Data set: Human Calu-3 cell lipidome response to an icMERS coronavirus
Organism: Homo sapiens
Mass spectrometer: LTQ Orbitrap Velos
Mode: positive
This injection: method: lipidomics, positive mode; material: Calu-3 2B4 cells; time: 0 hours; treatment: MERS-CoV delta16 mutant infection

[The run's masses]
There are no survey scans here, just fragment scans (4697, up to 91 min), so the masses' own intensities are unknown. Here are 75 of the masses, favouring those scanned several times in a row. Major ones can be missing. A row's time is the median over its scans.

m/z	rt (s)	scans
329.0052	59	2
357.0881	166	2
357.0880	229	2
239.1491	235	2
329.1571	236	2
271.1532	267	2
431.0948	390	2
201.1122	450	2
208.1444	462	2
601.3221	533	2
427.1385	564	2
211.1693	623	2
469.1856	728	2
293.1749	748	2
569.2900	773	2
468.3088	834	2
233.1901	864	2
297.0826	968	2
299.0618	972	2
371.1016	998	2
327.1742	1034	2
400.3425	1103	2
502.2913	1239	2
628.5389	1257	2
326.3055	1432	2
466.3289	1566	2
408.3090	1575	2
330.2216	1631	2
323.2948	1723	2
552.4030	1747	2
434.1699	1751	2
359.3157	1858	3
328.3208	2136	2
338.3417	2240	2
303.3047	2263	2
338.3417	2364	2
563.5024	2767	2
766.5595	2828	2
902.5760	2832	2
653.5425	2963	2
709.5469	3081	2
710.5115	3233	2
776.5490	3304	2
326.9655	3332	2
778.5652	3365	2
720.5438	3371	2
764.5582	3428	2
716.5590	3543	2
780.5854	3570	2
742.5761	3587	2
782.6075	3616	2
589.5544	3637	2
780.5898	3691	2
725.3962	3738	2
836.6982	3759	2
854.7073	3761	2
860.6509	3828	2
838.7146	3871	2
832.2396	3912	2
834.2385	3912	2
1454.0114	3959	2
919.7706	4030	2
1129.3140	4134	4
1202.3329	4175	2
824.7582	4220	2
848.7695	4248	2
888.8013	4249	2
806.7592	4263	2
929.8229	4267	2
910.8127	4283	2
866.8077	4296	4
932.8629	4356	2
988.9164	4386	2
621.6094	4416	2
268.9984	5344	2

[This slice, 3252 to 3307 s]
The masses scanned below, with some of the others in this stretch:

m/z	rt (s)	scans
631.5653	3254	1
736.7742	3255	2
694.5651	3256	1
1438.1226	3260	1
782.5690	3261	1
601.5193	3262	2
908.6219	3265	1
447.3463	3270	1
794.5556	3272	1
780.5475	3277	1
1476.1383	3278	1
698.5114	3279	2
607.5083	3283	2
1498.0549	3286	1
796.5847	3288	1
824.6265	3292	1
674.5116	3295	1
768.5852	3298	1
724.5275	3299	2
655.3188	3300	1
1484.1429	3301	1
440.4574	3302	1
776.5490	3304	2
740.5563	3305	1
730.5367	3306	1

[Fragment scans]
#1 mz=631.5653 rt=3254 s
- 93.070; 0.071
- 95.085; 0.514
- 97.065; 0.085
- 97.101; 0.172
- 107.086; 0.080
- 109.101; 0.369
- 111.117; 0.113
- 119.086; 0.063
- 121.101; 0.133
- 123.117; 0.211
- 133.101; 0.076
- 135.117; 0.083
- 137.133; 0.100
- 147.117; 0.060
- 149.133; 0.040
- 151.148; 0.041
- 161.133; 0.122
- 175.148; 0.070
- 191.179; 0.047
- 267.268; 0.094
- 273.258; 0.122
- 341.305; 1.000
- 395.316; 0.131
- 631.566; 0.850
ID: Likely formula C41H76O5 ([M+H-H2O]+, ion C41H75O4+).
Peaks: m/z 93.070 C7H9+; m/z 95.085 C7H11+; m/z 97.065 C6H9O+; m/z 97.101 C7H13+; m/z 107.086 C8H11+; m/z 109.101 C8H13+; m/z 111.117 C8H15+; m/z 119.086 C9H11+; m/z 121.101 C9H13+; m/z 123.117 C9H15+; m/z 133.101 C10H13+; m/z 135.117 C10H15+; m/z 137.133 C10H17+; m/z 147.117 C11H15+; m/z 149.133 C11H17+; m/z 151.148 C11H19+; m/z 161.133 C12H17+; m/z 175.148 C13H19+; m/z 191.179 C14H23+; m/z 267.268 C18H35O+; m/z 273.258 C20H33+; m/z 341.305 C21H41O3+; m/z 395.316 C24H43O4+; m/z 631.566 C41H75O4+ (precursor)

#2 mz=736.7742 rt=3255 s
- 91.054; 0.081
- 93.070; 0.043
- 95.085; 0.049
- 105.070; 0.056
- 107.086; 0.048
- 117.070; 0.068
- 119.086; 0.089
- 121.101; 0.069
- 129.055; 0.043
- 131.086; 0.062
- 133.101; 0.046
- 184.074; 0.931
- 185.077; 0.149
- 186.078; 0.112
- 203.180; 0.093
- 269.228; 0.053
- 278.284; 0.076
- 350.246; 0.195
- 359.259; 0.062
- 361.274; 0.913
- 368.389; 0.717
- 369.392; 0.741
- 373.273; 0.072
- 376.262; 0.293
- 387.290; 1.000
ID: Small ions: 131.086 C10H11+, 121.101 C9H13+, 119.086 C9H11+, 117.070 C9H9+, 105.070 C8H9+, 91.054 C7H7+. No formula scored well. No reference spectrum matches.

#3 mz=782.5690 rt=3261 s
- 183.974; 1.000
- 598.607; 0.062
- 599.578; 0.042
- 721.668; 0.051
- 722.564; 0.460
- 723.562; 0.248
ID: Ion formula probably C44H81NO8P+. Much of the strong signal is not assigned to this ion.

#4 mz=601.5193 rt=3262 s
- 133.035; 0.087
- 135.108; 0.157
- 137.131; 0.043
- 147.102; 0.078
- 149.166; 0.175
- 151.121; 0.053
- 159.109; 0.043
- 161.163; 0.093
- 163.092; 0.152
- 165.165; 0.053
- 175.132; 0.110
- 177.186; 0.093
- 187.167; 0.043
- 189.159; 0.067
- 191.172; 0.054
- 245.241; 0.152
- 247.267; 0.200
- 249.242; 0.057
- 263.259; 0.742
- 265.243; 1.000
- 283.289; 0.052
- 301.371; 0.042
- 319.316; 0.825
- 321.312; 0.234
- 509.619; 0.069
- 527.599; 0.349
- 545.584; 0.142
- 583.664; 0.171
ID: Ion formula probably C39H69O4+. A better scan would help confirm this.

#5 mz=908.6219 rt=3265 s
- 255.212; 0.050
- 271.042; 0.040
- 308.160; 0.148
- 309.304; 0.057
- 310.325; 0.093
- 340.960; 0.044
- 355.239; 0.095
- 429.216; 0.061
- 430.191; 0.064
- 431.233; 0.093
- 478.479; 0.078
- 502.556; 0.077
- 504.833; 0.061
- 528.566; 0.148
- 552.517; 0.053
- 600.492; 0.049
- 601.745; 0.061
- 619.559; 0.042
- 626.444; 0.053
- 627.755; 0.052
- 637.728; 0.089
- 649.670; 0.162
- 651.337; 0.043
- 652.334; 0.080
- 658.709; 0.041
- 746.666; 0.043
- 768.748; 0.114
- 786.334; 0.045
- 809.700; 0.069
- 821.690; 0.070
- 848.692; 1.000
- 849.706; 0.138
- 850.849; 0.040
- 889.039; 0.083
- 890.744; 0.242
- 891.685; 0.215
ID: Ion formula probably C47H91NO13P+. A better scan would help confirm this. Much of the strong signal is not assigned to this ion.

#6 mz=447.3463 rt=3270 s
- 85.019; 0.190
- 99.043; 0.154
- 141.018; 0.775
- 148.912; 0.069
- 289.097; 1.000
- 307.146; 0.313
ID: Ion formula probably C28H47O4+. A better scan would help confirm this. Much of the strong signal is not assigned to this ion.

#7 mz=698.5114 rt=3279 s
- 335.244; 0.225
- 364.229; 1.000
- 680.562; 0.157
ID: Composition C39H73NO7P+; not identified further. A better scan would help confirm this.

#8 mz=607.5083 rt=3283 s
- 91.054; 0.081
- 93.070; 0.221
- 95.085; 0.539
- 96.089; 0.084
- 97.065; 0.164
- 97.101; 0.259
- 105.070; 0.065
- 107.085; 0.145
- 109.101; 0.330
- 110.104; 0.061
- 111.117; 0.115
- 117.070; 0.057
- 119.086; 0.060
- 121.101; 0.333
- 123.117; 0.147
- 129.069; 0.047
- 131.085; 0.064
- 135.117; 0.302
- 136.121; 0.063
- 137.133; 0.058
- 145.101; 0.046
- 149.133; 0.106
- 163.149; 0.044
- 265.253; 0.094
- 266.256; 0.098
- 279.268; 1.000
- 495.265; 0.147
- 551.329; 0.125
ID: Ion formula probably C41H67O3+.
Peaks: m/z 91.054 C7H7+; m/z 93.070 C7H9+; m/z 95.085 C7H11+; m/z 97.065 C6H9O+; m/z 97.101 C7H13+; m/z 105.070 C8H9+; m/z 107.085 C8H11+; m/z 109.101 C8H13+; m/z 111.117 C8H15+; m/z 117.070 C9H9+; m/z 119.086 C9H11+; m/z 121.101 C9H13+; m/z 123.117 C9H15+; m/z 129.069 C10H9+; m/z 131.085 C10H11+; m/z 135.117 C10H15+; m/z 137.133 C10H17+; m/z 145.101 C11H13+; m/z 149.133 C11H17+; m/z 265.253 C18H33O+; m/z 279.268 C19H35O+

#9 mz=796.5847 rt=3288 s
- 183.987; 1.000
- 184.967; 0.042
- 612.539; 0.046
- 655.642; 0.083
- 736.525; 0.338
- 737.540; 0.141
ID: Ion formula probably C45H83NO8P+. A better scan would help confirm this.

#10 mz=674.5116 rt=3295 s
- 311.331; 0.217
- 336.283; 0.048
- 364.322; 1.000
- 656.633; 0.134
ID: Probably PE 32:0, C37H74NO8P, as [M+H-H2O]+.
Peaks: m/z 311.331 C21H43O+; m/z 364.322 C23H42NO2+

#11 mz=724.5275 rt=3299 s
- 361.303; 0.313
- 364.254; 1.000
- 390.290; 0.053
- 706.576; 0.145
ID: Ion formula probably C41H75NO7P+.

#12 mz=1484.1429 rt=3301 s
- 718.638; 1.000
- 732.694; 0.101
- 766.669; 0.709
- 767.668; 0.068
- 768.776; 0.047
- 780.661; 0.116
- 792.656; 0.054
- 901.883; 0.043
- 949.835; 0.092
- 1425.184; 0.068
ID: Ion formula probably C84H161N2O14P2+. This ion alone may not settle the call. Much of the strong signal is not assigned to this ion.

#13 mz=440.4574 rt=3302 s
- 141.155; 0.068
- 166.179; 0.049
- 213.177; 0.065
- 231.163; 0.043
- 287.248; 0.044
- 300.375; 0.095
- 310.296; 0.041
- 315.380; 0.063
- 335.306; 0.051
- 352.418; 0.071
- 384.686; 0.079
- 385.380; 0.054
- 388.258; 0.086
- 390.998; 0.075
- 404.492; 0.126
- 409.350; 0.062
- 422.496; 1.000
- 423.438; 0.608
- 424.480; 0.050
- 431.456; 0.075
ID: Ion formula probably C27H58N3O+. A better scan would help confirm this. Much of the strong signal is not assigned to this ion.

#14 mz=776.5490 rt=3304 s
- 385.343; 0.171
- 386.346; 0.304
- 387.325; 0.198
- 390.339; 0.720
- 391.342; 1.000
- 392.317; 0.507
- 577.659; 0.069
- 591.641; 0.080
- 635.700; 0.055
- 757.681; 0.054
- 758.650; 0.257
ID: Ion formula probably C45H77NO7P+. The selected precursor is its M+2 isotope peak.

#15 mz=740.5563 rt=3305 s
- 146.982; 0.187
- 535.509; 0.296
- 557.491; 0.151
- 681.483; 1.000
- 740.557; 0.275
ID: Tentatively the lipid PC O-32:1 (C40H80NO7P, [M+Na]+).
Peaks: m/z 146.982 C2H5NaO4P+; m/z 535.509 C35H67O3+; m/z 681.483 C37H71NaO7P+; m/z 740.557 C40H80NNaO7P+ (precursor)

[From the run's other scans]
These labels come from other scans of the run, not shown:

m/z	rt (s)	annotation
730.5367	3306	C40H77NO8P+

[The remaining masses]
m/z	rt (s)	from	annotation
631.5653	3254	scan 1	probably C41H76O5 [M+H-H2O]+
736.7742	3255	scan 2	no label
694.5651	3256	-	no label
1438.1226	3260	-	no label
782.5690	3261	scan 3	tentatively C44H81NO8P+ (the spectrum may be mixed)
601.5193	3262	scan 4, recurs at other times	tentatively C39H69O4+ (perhaps background, or a peak's tail)
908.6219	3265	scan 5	tentatively C47H91NO13P+ (the spectrum may be mixed)
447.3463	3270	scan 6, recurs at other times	tentatively C28H47O4+ (the spectrum may be mixed) (perhaps background, or a peak's tail)
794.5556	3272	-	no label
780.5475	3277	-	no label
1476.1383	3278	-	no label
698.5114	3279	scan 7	probably C39H73NO7P+
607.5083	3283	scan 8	tentatively C41H67O3+
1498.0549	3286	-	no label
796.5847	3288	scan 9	tentatively C45H83NO8P+
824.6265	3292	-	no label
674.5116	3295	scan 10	likely PE 32:0, C37H74NO8P [M+H-H2O]+
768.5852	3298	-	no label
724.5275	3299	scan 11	tentatively C41H75NO7P+
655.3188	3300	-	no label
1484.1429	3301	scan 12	tentatively C84H161N2O14P2+ (the spectrum may be mixed)
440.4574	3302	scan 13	tentatively C27H58N3O+ (the spectrum may be mixed)
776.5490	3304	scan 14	perhaps an isotope peak of C45H77NO7P+
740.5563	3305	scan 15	tentatively PC O-32:1, C40H80NO7P [M+Na]+